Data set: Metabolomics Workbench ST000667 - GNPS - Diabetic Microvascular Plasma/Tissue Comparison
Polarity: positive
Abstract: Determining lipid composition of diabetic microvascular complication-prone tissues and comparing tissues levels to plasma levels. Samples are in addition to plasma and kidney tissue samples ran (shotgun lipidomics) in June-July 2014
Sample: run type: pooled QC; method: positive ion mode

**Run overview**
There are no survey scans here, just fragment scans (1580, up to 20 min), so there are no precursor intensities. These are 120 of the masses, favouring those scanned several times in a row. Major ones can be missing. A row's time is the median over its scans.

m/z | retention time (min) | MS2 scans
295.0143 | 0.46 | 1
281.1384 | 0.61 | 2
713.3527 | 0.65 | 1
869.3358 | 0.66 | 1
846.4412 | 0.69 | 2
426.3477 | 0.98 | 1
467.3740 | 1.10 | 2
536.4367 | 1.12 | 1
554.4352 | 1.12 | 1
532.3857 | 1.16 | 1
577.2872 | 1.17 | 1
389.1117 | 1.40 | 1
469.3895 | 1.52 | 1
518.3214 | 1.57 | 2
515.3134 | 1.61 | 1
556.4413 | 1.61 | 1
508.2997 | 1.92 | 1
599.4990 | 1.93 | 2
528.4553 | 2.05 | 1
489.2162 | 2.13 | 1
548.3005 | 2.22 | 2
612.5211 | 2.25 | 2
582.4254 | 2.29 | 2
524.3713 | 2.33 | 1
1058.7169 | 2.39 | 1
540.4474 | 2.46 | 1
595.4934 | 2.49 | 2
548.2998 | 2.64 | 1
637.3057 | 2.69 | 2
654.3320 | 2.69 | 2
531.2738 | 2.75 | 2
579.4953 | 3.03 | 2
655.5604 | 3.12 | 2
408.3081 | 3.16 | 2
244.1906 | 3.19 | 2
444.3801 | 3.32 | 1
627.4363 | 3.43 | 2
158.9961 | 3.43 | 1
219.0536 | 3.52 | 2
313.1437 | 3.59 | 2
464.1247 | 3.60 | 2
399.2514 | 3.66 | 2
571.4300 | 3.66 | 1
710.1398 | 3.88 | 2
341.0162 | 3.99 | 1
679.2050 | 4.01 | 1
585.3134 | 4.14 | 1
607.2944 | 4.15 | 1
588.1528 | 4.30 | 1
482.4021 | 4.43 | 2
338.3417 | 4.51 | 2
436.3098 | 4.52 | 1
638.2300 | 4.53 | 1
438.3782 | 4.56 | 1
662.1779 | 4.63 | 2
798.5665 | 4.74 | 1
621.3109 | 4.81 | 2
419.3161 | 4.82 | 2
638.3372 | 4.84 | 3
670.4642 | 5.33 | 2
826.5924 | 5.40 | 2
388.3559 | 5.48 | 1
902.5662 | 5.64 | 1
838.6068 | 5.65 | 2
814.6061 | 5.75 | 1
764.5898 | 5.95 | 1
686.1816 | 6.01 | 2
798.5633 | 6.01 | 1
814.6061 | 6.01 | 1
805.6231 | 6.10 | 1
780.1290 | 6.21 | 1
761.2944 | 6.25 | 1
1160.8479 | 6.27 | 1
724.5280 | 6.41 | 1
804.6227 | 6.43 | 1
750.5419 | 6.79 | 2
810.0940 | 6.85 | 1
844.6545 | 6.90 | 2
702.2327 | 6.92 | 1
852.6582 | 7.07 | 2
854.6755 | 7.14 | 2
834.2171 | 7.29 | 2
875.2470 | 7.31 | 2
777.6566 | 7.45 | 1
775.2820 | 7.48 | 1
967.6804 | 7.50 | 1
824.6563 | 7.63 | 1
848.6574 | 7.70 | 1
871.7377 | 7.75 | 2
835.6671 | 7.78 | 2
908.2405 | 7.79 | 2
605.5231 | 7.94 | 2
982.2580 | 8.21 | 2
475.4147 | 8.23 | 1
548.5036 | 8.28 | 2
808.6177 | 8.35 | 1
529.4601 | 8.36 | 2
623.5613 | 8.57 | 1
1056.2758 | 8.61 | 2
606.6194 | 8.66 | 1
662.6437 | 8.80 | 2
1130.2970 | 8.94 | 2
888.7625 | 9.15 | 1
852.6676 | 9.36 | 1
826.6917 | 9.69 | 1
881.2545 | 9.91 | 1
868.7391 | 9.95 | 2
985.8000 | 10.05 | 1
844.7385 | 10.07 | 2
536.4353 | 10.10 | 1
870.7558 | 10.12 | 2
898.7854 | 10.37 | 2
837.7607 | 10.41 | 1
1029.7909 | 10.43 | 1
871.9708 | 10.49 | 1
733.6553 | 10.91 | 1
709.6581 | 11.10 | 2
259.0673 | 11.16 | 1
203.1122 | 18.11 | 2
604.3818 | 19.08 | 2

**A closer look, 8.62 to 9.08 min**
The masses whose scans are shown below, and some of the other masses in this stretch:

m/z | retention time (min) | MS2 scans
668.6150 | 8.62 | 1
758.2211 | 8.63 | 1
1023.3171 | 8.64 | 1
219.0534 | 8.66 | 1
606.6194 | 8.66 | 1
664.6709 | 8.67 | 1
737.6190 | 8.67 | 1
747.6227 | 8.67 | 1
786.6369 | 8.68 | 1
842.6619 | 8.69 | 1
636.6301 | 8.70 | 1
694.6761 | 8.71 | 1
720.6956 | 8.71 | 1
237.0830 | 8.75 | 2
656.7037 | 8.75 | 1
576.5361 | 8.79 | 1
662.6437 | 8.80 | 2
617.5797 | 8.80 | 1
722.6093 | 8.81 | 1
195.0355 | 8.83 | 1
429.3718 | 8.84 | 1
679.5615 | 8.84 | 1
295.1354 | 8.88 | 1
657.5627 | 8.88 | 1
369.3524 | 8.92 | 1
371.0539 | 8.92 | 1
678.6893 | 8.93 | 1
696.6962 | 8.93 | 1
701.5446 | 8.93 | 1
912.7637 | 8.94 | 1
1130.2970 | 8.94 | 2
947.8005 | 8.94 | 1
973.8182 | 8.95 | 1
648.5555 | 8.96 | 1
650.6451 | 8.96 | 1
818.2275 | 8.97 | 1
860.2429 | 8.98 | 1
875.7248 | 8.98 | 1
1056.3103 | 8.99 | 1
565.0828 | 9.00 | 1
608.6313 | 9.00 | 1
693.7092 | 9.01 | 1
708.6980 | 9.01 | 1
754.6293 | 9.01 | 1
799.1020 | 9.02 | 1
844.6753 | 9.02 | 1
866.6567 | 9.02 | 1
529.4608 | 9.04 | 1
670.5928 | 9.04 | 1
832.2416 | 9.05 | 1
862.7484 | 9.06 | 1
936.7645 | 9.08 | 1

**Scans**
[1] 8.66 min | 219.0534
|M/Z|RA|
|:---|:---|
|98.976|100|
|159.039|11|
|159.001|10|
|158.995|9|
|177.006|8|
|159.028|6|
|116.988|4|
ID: Likely metal adduct ion. Estimated probability 0.60.

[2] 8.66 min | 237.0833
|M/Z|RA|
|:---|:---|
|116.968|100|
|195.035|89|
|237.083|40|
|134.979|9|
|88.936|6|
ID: Likely inorganic or metal-containing ion. Estimated probability 0.93.

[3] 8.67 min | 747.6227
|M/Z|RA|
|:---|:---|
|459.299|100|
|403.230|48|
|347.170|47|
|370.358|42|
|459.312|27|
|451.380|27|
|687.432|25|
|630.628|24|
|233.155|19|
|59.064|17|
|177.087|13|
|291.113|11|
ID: Tentative composition C45H83N2O6+. Another ion of the same compound would help confirm this.

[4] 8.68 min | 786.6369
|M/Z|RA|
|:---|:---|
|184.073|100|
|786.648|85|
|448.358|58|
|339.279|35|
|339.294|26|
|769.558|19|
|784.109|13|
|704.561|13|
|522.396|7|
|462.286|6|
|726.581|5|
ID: Ion formula C45H89NO7P+; adduct and structure open. Estimated probability 0.93. Likely class: Glycerophospholipids. This scan alone may not settle the call.
Peaks: 184.073 C5H15NO4P+; 339.294 C24H37N+•; 448.358 C24H51NO4P+; 704.561 C39H79NO7P+; 726.581 C42H81NO6P+

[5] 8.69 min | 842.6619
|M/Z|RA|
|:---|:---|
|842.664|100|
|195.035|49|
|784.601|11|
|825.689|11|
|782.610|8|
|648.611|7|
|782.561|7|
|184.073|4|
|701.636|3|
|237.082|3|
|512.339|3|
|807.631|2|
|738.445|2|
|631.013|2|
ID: Tentative composition C48H93NO8P+. This scan alone may not settle the call.

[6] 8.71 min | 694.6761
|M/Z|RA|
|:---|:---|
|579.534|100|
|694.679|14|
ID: Likely inorganic or metal-containing ion. Estimated probability 0.80.

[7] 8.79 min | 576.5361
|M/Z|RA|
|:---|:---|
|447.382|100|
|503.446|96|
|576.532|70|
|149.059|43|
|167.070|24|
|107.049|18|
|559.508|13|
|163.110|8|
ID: [M+NH4]+ of C37H66O3; a weak lead is icosyl 3-(3,5-ditert-butyl-4-hydroxyphenyl)propanoate, CCCCCCCCCCCCCCCCCCCCOC(=O)CCc1cc(C(C)(C)C)c(O)c(C(C)(C)C)c1 or something close to it. Estimated probability 0.55.
Peaks: 107.049 C7H7O+; 149.059 C9H9O2+; 167.070 C9H11O3+; 447.382 C29H51O3+; 503.446 C33H59O3+; 559.508 C37H67O3+; 576.532 C37H70NO3+ precursor

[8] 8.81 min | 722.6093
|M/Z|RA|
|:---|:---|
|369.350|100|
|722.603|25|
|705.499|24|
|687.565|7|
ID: Likely the lipid CE 20:4;O2 (C47H76O4, [M+NH4]+). Estimated probability 0.86.
Peaks: 369.350 C27H45+; 722.603 C47H80NO4+ precursor

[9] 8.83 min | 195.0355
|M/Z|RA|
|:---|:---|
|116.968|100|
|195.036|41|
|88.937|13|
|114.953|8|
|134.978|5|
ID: Likely inorganic or metal-containing ion. Estimated probability 0.80.

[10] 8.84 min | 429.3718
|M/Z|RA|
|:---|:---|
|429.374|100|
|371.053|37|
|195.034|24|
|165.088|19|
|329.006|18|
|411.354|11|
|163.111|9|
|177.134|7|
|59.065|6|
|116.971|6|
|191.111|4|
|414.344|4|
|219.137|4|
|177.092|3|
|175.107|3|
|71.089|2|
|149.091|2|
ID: Ion formula C29H49O2+; adduct and structure open. This scan alone may not settle the call.

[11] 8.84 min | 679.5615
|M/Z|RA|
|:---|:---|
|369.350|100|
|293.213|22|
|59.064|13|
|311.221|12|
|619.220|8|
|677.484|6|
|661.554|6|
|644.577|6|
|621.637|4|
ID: Tentative composition C45H75O4+. Estimated probability 0.74.
Peaks: 293.213 C18H29O3+; 311.221 C18H31O4+; 369.350 C27H45+; 661.554 C45H73O3+

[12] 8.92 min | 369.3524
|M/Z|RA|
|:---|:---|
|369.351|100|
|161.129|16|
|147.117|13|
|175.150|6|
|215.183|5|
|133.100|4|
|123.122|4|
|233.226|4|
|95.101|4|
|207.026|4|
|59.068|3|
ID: Ion formula C27H45+; adduct and structure open. May be an in-source fragment.

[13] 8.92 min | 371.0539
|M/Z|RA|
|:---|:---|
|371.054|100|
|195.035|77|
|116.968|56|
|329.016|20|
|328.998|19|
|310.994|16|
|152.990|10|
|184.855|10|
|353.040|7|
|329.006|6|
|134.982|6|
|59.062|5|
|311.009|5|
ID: Likely metal adduct ion. Estimated probability 0.78.

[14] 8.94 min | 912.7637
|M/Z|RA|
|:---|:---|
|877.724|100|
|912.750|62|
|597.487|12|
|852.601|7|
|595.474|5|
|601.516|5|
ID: Tentative composition C57H102NO7+.
Peaks: 595.474 C39H63O4+; 597.487 C39H65O4+; 601.516 C39H69O4+; 877.724 C57H97O6+

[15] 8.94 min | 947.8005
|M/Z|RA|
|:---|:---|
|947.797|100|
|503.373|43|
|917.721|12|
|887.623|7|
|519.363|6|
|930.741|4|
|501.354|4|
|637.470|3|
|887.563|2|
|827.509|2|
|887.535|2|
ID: Tentative composition C57H107N2O8+. Another ion of the same compound would help confirm this. Estimated probability 0.60.
Peaks: 503.373 C31H51O5+; 637.470 C37H65O8+; 947.797 C57H107N2O8+ precursor

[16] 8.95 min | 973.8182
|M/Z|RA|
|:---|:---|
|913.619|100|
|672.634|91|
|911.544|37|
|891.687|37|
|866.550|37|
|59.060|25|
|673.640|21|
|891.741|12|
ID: Tentative composition C59H109N2O8+. Another ion of the same compound would help confirm this.

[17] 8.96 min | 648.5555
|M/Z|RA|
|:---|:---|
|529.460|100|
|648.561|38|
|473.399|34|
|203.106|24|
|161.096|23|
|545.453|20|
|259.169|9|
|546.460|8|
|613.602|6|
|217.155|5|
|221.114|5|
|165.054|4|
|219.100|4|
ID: Tentative composition C40H74NO5+. Estimated probability 0.59.
Peaks: 161.096 C11H13O+; 165.054 C9H9O3+; 203.106 C13H15O2+; 219.100 C13H15O3+; 259.169 C17H23O2+; 473.399 C31H53O3+; 529.460 C35H61O3+; 648.561 C40H74NO5+ precursor

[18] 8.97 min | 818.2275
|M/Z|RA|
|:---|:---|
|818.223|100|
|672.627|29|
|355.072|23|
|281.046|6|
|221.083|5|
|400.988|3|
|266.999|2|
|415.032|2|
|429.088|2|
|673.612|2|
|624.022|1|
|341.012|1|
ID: Likely siloxane background ion. This scan alone may not settle the call. Estimated probability 0.93.

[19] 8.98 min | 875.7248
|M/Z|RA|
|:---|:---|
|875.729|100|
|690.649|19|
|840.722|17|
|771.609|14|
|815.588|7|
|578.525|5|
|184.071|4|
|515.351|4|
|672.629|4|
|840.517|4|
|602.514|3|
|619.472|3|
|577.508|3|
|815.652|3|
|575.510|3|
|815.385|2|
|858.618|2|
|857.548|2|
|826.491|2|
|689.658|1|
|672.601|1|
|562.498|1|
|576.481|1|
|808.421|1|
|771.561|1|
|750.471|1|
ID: Tentative composition C50H101NO8P+. What was isolated is the M+1 isotope of that ion.

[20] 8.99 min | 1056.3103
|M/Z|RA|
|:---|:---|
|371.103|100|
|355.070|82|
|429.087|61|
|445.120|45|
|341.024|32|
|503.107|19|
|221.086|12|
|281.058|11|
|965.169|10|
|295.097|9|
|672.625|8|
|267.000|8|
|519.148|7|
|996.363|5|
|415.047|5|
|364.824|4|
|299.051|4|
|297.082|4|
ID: Likely siloxane background ion. Estimated probability 0.95.

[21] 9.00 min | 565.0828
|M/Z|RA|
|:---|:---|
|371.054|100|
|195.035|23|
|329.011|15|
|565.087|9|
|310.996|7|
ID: Tentative formulas, best first: C16H27N2O16P2+, score 0.23; C27H22N2O8PS+, score 0.09.

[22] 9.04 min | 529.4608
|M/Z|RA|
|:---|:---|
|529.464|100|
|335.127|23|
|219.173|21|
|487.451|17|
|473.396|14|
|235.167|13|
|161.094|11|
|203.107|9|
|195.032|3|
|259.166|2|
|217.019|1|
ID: Tentative composition C35H61O3+. This scan alone may not settle the call.

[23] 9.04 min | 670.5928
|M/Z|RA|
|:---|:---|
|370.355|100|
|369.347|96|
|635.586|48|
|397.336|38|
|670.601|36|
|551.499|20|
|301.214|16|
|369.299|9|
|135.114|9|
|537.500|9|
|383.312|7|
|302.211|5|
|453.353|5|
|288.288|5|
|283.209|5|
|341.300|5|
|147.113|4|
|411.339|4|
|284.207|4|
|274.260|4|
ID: Tentative composition C40H80NO6+. This scan alone may not settle the call.

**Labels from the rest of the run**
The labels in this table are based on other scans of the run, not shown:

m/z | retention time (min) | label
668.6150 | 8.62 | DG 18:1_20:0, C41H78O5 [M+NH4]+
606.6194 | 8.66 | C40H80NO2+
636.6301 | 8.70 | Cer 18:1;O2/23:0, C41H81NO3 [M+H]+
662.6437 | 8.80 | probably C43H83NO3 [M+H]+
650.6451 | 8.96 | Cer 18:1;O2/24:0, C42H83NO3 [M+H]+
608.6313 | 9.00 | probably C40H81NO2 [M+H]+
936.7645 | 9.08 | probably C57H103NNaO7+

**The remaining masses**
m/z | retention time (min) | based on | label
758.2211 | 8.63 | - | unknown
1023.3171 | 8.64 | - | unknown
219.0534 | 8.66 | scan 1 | probably a metal adduct ion
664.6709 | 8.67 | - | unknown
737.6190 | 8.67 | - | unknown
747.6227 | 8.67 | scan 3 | tentatively C45H83N2O6+
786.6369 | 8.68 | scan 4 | probably C45H89NO7P+
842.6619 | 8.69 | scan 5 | tentatively C48H93NO8P+
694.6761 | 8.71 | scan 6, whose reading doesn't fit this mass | unknown
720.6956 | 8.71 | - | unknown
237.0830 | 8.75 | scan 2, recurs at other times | probably an inorganic or metal-containing ion (perhaps background, or a peak's tail)
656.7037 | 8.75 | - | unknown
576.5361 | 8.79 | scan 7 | tentatively icosyl 3-(3,5-ditert-butyl-4-hydroxyphenyl)propanoate or an isomer, C37H66O3 [M+NH4]+, usually a lab contaminant
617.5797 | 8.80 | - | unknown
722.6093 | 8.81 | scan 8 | likely CE 20:4;O2, C47H76O4 [M+NH4]+
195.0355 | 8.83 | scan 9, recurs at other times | probably an inorganic or metal-containing ion (perhaps background, or a peak's tail)
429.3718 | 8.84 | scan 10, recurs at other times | probably C29H49O2+ (perhaps background, or a peak's tail)
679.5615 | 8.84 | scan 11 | tentatively C45H75O4+
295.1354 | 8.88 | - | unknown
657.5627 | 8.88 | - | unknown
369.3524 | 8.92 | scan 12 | probably C27H45+
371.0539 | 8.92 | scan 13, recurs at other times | probably a metal adduct ion (perhaps background, or a peak's tail)
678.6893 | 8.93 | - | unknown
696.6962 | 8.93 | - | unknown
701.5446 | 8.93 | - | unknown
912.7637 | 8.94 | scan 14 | tentatively C57H102NO7+
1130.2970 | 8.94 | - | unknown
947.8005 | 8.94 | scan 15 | tentatively C57H107N2O8+
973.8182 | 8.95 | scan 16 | tentatively C59H109N2O8+
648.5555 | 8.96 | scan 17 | tentatively C40H74NO5+
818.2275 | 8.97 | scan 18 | probably a siloxane background ion
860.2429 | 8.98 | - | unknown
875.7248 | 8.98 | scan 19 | perhaps an isotope peak of C50H101NO8P+
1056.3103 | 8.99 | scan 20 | probably a siloxane background ion
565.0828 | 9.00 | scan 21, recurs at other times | unknown (perhaps background, or a peak's tail)
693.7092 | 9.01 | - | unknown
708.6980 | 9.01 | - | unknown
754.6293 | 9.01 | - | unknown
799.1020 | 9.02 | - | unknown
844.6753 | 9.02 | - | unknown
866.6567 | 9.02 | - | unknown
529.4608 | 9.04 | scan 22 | tentatively C35H61O3+
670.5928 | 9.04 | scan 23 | tentatively C40H80NO6+
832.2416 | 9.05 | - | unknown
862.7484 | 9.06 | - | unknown